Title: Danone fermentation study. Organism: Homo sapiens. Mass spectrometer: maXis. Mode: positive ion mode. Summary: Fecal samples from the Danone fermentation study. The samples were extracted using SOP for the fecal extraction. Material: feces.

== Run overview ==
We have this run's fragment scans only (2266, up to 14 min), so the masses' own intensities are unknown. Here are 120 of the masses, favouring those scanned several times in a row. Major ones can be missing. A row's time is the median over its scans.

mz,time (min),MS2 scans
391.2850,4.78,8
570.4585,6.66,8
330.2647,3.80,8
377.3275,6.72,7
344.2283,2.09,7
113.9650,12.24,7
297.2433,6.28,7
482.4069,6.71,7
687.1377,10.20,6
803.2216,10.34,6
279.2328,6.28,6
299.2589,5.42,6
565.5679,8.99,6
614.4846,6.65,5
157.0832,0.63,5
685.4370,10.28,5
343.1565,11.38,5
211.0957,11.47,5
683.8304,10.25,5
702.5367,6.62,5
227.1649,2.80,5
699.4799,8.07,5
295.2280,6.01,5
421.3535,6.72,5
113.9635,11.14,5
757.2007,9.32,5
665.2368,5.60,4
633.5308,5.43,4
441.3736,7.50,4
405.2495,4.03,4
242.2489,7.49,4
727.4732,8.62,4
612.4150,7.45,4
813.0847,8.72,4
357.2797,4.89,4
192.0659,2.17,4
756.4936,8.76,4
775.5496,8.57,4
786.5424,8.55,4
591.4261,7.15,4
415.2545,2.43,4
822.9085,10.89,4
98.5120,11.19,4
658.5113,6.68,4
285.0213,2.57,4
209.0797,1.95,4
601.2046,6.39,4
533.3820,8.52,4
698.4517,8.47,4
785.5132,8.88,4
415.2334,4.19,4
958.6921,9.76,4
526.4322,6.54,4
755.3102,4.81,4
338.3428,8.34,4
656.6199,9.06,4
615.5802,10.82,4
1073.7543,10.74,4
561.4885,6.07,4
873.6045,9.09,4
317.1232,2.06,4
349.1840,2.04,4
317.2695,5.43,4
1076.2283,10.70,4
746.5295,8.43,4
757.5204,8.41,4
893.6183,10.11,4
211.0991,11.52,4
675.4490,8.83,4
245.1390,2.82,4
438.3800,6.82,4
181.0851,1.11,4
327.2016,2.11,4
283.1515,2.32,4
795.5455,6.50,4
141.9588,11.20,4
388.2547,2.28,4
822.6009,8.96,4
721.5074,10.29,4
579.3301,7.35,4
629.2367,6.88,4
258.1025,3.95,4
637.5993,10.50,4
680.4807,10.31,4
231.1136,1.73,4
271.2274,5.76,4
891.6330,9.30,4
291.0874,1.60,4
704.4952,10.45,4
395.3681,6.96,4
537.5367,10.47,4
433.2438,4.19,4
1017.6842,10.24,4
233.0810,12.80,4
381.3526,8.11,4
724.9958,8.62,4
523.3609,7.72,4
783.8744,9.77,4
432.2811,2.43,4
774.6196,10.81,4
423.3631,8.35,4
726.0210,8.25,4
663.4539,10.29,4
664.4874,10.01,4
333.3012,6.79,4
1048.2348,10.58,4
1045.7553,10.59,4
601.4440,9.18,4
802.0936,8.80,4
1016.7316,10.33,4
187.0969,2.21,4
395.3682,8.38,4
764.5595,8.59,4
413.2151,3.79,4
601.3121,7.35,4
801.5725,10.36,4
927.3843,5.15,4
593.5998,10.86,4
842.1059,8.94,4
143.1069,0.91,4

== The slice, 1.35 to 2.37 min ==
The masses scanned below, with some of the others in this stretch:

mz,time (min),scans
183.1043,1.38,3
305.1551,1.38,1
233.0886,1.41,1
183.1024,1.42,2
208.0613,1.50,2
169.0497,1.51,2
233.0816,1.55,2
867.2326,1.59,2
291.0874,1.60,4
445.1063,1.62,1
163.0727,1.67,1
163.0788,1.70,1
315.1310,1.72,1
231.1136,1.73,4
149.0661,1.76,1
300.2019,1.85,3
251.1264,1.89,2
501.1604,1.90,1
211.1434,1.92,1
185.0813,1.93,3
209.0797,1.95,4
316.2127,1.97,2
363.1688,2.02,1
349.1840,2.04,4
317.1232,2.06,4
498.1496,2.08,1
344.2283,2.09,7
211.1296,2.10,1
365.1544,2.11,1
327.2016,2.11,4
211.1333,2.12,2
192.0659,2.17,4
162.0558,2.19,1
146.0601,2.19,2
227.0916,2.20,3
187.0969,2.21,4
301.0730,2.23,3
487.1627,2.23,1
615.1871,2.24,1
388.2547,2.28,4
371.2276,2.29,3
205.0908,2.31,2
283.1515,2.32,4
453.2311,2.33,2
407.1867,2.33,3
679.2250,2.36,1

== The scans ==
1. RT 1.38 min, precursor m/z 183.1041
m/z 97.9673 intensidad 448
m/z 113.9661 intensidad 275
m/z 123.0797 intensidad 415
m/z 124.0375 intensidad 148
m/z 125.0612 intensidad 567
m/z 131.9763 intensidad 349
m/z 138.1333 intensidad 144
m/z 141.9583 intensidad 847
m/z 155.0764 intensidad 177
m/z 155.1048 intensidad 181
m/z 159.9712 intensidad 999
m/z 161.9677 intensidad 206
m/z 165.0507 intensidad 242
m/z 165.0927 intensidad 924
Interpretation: Likely inorganic or metal-containing ion. This scan alone may not settle the call.

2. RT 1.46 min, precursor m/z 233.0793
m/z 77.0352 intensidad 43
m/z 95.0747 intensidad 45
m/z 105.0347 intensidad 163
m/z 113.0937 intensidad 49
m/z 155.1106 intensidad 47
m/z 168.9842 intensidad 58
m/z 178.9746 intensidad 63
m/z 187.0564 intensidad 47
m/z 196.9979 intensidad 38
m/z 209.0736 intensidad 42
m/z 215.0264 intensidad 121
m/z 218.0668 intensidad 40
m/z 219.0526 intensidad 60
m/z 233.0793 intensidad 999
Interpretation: Composition C11H14NaO4+; not identified further. Another ion of the same compound would help confirm this.

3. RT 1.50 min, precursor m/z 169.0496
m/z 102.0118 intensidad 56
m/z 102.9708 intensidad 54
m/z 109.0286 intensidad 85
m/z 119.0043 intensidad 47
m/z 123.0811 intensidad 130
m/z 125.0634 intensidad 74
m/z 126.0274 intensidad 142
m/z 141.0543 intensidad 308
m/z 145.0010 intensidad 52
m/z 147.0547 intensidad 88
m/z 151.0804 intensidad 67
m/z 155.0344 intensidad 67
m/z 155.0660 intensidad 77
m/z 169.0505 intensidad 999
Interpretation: Likely formula C8H8O4 ([M+H]+, ion C8H9O4+).

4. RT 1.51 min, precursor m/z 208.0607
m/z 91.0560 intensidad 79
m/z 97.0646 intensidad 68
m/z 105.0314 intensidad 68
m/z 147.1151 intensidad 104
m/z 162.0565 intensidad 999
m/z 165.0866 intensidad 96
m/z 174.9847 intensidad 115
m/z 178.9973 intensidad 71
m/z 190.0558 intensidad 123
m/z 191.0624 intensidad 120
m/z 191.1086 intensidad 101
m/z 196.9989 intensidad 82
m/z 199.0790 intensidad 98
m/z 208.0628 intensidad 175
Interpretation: Likely formula C10H9NO4 ([M+H]+, ion C10H10NO4+).
Assigned peaks:
- 162.0565 C9H8NO2+
- 208.0628 C10H10NO4+ precursor

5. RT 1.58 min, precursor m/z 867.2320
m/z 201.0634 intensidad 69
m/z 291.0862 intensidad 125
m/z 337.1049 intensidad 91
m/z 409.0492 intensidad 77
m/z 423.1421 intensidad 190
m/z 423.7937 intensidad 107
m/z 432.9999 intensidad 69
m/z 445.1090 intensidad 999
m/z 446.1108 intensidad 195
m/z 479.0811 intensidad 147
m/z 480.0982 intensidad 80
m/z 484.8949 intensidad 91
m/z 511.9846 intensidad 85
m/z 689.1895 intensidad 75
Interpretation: Best ion formula, uncertain: C40H44NaO20+. This scan alone may not settle the call.

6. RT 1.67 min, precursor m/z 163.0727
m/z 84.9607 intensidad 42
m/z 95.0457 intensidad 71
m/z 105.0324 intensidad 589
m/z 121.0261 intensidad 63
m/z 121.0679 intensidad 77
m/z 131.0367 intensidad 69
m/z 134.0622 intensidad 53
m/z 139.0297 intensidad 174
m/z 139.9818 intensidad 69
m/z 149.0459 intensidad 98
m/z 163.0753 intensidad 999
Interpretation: Neutral losses: C3H6 to 121.0261.

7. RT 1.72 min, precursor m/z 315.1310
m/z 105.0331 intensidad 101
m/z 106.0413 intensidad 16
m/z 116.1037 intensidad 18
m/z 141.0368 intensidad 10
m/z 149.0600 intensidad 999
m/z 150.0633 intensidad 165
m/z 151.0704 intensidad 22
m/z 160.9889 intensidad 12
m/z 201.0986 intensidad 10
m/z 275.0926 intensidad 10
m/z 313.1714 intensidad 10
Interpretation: Candidate ion formulas, none certain: C10H24N2O7P+ 0.09.

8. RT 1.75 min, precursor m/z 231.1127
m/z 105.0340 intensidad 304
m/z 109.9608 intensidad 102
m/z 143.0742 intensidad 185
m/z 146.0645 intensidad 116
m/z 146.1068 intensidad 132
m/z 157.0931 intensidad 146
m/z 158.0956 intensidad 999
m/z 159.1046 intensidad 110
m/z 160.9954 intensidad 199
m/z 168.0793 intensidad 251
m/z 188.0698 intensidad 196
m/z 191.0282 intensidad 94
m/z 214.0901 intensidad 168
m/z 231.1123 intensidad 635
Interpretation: Likely formula C13H14N2O2 ([M+H]+, ion C13H15N2O2+).
Assigned peaks:
- 105.0340 C7H5O+
- 158.0956 C11H12N+
- 188.0698 C11H10NO2+
- 231.1123 C13H15N2O2+ precursor
Possible structures for C13H14N2O2 [M+H]+ (probability):
- Tetrahydroharman-3-carboxylic acid, CC1NC(C(=O)O)Cc2c1[nH]c1ccccc21 0.14
- none of these 0.86

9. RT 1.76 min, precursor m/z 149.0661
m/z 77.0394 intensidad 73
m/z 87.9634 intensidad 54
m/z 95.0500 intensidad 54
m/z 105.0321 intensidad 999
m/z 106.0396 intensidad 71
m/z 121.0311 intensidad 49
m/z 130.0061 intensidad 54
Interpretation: Unknown.

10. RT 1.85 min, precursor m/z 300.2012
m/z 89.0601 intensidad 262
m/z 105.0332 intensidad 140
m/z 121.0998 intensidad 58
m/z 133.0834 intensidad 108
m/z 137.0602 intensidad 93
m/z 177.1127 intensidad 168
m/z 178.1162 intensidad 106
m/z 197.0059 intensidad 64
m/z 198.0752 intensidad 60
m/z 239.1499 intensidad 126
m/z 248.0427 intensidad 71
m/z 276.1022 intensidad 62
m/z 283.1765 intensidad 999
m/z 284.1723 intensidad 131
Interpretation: [M+NH4]+ of C12H26O7; best candidate, uncertain: Hexaethylene glycol, OCCOCCOCCOCCOCCOCCO. This scan alone may not settle the call.
Assigned peaks:
- 89.0601 C4H9O2+
- 105.0332 C7H5O+
- 137.0602 C8H9O2+
- 239.1499 C10H23O6+
- 283.1765 C12H27O7+
- 284.1723 C11H26NO7+
Possible structures for C12H26O7 [M+NH4]+ (probability):
- Hexaethylene glycol, OCCOCCOCCOCCOCCOCCO 0.53
- none of these 0.47

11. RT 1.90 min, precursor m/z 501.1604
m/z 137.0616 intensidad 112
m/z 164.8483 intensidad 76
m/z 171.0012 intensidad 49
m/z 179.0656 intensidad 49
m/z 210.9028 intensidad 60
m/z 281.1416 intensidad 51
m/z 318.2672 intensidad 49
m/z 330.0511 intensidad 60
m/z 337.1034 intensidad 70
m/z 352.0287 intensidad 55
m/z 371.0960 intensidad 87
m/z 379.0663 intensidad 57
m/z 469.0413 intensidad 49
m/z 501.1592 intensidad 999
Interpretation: Best ion formula, uncertain: C20H30NaO13+. This scan alone may not settle the call.

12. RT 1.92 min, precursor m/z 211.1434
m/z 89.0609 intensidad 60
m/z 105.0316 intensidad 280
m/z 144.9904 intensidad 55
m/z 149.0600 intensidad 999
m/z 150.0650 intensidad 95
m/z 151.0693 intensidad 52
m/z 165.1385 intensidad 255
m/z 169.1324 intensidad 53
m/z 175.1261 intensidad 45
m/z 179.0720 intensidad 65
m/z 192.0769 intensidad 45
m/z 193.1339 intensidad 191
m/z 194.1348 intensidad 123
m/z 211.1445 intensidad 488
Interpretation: Composition C11H19N2O2+; not identified further. This scan alone may not settle the call. Some main peaks are unassigned, so the spectrum may be mixed.

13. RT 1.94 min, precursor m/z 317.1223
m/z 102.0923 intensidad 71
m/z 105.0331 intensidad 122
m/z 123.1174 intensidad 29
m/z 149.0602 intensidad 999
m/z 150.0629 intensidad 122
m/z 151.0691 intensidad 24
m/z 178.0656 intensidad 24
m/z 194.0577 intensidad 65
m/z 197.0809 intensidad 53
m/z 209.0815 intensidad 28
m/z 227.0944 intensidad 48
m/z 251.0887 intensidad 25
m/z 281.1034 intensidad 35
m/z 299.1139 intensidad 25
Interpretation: Likely formula C14H20O8 ([M+H]+, ion C14H21O8+).
Assigned peaks:
- 105.0331 C7H5O+
- 149.0602 C9H9O2+
- 197.0809 C10H13O4+

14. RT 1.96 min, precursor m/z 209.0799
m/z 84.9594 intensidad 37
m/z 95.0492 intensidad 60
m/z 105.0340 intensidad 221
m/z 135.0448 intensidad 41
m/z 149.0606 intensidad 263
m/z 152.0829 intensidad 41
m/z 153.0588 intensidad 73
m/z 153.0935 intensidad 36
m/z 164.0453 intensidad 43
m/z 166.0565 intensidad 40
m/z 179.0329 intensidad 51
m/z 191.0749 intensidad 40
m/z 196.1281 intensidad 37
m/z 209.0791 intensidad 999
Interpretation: Candidate ion formulas, none certain: C11H13O4+ 0.33.

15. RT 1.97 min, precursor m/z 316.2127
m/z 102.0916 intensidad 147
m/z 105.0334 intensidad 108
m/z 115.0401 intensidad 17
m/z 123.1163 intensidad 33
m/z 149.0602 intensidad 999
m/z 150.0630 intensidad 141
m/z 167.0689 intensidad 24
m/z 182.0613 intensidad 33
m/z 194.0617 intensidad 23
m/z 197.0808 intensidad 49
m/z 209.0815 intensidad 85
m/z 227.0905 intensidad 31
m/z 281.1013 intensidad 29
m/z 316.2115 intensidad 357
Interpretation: Likely formula C16H29NO5 ([M+H]+, ion C16H30NO5+). This scan alone may not settle the call.
Assigned peaks:
- 102.0916 C5H12NO+
- 105.0334 C7H5O+
- 149.0602 C9H9O2+
- 316.2115 C16H30NO5+ precursor
Possible structures for C16H29NO5 [M+H]+ (probability):
- COC(=O)CCC(=O)OCCN1C(C)(C)CC(O)CC1(C)C 0.17
- COC(=O)CCC(=O)OC1CC(C)(C)N(CCO)C(C)(C)C1 (in silico) 0.04
- none of these 0.79

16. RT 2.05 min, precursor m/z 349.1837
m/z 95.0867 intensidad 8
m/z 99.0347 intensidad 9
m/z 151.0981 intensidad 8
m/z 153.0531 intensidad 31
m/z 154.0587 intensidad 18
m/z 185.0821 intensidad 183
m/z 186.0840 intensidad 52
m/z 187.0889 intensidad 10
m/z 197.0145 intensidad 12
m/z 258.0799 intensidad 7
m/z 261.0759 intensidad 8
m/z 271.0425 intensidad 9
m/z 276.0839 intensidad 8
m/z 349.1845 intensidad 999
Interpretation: [M+Na]+ of C14H30O8, probably heptaethylene glycol, OCCOCCOCCOCCOCCOCCOCCO. Likely class: Organooxygen compounds. Another ion of the same compound would help confirm this.
Assigned peaks:
- 95.0867 C7H11+
- 185.0821 C9H13O4+
- 349.1845 C14H30NaO8+ precursor

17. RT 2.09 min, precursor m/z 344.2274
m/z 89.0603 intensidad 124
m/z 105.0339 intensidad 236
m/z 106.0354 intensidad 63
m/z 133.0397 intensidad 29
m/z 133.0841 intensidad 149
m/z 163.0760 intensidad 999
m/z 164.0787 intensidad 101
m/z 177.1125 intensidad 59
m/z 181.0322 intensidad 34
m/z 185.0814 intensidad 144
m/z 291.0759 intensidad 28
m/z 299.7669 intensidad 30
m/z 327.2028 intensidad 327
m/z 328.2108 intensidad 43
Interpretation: Elutes with scan 16, and the two masses fit one molecule, C14H30O8, as [M+Na]+ there and [M+NH4]+ here. [M+NH4]+ of C14H30O8, probably heptaethylene glycol, OCCOCCOCCOCCOCCOCCOCCO. Likely class: Organooxygen compounds.
Assigned peaks:
- 89.0603 C4H9O2+
- 105.0339 C7H5O+
- 163.0760 C10H11O2+
- 177.1125 C8H17O4+
- 185.0814 C9H13O4+
- 327.2028 C14H31O8+
Possible structures for C14H30O8 [M+NH4]+ (probability):
- heptaethylene glycol, OCCOCCOCCOCCOCCOCCOCCO 0.88
- none of these 0.12

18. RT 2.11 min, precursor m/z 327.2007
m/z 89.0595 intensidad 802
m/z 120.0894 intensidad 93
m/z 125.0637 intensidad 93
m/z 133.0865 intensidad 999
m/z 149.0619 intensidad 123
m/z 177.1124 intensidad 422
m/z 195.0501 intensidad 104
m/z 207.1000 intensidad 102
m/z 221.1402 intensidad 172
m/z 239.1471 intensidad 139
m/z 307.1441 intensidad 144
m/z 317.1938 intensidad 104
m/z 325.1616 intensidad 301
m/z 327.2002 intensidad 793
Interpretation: Elutes with scan 16, and the two masses fit one molecule, C14H30O8, as [M+Na]+ there and [M+H]+ here. [M+H]+ of C14H30O8; best candidate, uncertain: heptaethylene glycol, OCCOCCOCCOCCOCCOCCOCCO.
Assigned peaks:
- 89.0595 C4H9O2+
- 133.0865 C6H13O3+
- 177.1124 C8H17O4+
- 221.1402 C10H21O5+
- 327.2002 C14H31O8+ precursor
Possible structures for C14H30O8 [M+H]+ (probability):
- heptaethylene glycol, OCCOCCOCCOCCOCCOCCOCCO 0.58
- none of these 0.42

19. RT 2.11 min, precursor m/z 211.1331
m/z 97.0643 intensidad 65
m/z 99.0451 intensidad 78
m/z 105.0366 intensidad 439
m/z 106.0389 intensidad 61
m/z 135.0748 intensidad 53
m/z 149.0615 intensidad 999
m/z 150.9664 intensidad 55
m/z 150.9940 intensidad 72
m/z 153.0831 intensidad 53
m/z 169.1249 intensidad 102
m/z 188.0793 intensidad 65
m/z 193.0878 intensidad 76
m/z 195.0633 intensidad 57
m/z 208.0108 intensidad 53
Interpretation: Best ion formula, uncertain: C12H19O3+. Some main peaks are unassigned, so the spectrum may be mixed.

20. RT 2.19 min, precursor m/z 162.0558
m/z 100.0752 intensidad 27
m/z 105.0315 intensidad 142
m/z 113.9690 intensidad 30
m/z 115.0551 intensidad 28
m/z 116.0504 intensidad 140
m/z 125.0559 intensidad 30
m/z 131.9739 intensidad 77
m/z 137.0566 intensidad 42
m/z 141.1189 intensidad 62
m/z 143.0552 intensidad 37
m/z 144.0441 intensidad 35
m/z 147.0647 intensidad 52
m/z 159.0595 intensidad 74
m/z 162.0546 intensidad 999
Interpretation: Best ion formula, uncertain: C9H8NO2+.

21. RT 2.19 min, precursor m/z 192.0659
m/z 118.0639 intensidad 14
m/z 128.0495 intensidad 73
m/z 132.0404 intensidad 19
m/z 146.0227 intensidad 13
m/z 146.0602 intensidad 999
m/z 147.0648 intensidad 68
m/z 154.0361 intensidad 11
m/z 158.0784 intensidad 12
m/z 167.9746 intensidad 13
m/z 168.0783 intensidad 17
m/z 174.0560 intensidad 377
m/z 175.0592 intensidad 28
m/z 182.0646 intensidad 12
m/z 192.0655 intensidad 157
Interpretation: [M+H]+ of C10H9NO3, probably (2-oxo-2,3-dihydro-1H-indol-3-yl)acetic acid, O=C(O)CC1C(O)=Nc2ccccc21.
Assigned peaks:
- 128.0495 C9H6N+
- 146.0602 C9H8NO+
- 174.0560 C10H8NO2+
- 192.0655 C10H10NO3+ precursor
Possible structures for C10H9NO3 [M+H]+ (probability):
- (2-oxo-2,3-dihydro-1H-indol-3-yl)acetic acid, O=C(O)CC1C(O)=Nc2ccccc21 0.78
- 4-hydroxy-1,2-dihydroquinoline-2-carboxylic acid, O=C(O)C1C=C(O)c2ccccc2N1 0.03
- none of these 0.19

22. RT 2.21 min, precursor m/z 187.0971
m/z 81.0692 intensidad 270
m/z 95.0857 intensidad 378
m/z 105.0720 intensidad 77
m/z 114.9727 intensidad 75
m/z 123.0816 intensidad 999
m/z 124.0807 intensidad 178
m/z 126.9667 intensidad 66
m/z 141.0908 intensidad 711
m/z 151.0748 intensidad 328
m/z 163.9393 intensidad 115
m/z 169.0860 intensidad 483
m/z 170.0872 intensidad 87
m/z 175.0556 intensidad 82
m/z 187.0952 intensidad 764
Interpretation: Likely formula C9H14O4 ([M+H]+, ion C9H15O4+).
Assigned peaks:
- 81.0692 C6H9+
- 95.0857 C7H11+
- 123.0816 C8H11O+
- 141.0908 C8H13O2+
- 151.0748 C9H11O2+
- 169.0860 C9H13O3+
- 187.0952 C9H15O4+ precursor
Possible structures for C9H14O4 [M+H]+ (probability):
- 3-(7-oxooxepan-2-yl)propanoic acid, O=C(O)CCC1CCCCC(=O)O1 0.06
- none of these 0.94

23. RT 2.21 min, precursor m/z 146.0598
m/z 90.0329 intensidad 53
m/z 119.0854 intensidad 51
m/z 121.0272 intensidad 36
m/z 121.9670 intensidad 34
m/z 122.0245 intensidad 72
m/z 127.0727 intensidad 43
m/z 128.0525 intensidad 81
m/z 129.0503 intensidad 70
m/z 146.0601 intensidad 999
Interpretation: Best ion formula, uncertain: C9H8NO+. Possibly formed in the source.

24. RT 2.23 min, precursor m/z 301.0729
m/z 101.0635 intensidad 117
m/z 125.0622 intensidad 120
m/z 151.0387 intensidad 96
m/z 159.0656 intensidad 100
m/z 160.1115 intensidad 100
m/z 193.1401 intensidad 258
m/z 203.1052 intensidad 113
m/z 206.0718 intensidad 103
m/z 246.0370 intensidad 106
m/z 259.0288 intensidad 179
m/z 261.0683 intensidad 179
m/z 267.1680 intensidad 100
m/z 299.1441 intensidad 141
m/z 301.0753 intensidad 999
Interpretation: Best ion formula, uncertain: C16H14ClN2O2+. This scan alone may not settle the call.

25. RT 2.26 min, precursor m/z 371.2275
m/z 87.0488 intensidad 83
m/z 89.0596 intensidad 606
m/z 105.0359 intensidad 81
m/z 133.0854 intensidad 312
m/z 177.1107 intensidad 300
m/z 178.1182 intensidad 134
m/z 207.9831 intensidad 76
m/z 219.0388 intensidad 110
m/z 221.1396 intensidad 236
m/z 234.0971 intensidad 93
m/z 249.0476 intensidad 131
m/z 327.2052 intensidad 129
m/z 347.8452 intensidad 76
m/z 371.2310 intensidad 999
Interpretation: Best ion formula, uncertain: C16H35O9+.

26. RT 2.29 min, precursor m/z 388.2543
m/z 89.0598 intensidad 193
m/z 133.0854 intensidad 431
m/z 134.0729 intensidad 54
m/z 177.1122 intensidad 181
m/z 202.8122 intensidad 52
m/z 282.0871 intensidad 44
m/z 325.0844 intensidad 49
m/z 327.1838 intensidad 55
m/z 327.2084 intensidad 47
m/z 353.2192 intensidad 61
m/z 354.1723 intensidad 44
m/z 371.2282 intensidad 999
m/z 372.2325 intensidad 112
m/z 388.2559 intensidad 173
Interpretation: [M+NH4]+ of C16H34O9, probably Octaethylene glycol, OCCOCCOCCOCCOCCOCCOCCOCCO. This scan alone may not settle the call.
Assigned peaks:
- 89.0598 C4H9O2+
- 133.0854 C6H13O3+
- 177.1122 C8H17O4+
- 353.2192 C16H33O8+
- 371.2282 C16H35O9+
- 388.2559 C16H38NO9+ precursor
Possible structures for C16H34O9 [M+NH4]+ (probability):
- Octaethylene glycol, OCCOCCOCCOCCOCCOCCOCCOCCO 0.78
- none of these 0.22

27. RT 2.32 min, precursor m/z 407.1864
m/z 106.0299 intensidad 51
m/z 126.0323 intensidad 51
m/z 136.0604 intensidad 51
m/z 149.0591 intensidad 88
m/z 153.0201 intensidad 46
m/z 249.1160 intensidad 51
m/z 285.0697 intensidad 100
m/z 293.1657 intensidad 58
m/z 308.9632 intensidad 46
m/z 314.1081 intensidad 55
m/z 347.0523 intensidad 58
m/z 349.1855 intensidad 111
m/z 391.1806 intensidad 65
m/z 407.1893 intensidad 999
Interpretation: Best ion formula, uncertain: C16H32NaO10+. This scan alone may not settle the call.

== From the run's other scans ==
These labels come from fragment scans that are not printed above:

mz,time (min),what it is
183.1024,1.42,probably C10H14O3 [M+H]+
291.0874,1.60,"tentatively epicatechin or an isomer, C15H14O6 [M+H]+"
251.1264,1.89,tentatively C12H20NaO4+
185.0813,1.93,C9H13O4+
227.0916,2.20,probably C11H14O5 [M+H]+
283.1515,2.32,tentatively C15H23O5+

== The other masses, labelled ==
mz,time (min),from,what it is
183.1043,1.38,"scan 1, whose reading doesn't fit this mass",unknown
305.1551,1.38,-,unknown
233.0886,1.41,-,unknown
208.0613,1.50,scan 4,probably C10H9NO4 [M+H]+
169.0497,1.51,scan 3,probably C8H8O4 [M+H]+
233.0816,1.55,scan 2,probably C11H14NaO4+
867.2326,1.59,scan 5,tentatively C40H44NaO20+
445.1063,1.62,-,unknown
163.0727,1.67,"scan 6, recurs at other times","unknown (perhaps background, or a peak's tail)"
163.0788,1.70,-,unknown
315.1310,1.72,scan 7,unknown
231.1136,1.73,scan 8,probably C13H14N2O2 [M+H]+
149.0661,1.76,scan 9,unknown
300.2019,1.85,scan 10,"tentatively Hexaethylene glycol, C12H26O7 [M+NH4]+, usually a lab contaminant"
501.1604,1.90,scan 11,tentatively C20H30NaO13+
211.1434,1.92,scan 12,probably C11H19N2O2+ (the spectrum may be mixed)
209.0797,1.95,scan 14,unknown
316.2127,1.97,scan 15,probably C16H29NO5 [M+H]+
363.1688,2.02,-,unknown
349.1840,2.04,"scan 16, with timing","probably [M+Na]+ of the molecule that gives 344.2283 (likely heptaethylene glycol), usually a lab contaminant"
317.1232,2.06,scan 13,probably C14H20O8 [M+H]+
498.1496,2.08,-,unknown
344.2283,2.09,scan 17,"likely heptaethylene glycol, C14H30O8 [M+NH4]+, usually a lab contaminant"
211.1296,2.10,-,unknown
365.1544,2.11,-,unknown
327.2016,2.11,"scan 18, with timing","probably [M+H]+ of the molecule that gives 344.2283 (likely heptaethylene glycol), usually a lab contaminant"
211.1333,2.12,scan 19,tentatively C12H19O3+ (the spectrum may be mixed)
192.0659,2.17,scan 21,"likely (2-oxo-2,3-dihydro-1H-indol-3-yl)acetic acid, C10H9NO3 [M+H]+"
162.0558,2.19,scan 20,tentatively C9H8NO2+
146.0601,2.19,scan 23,tentatively C9H8NO+
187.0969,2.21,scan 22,probably C9H14O4 [M+H]+
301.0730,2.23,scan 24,tentatively C16H14ClN2O2+
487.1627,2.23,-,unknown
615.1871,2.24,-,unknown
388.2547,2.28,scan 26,"likely Octaethylene glycol, C16H34O9 [M+NH4]+, usually a lab contaminant"
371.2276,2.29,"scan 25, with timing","probably [M+H]+ of the molecule that gives 388.2547 (likely Octaethylene glycol), usually a lab contaminant"
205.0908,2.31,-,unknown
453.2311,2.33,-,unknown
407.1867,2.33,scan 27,tentatively C16H32NaO10+
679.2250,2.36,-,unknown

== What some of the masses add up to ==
- At 2.09 min, 3 masses probably come from one molecule, likely heptaethylene glycol (C14H30O8), usually a lab contaminant: 344.2283 [M+NH4]+, 327.2016 [M+H]+ and 349.1840 [M+Na]+.
- At 2.28 min, 2 masses probably come from one molecule, likely Octaethylene glycol (C16H34O9), usually a lab contaminant: 388.2547 [M+NH4]+ and 371.2276 [M+H]+.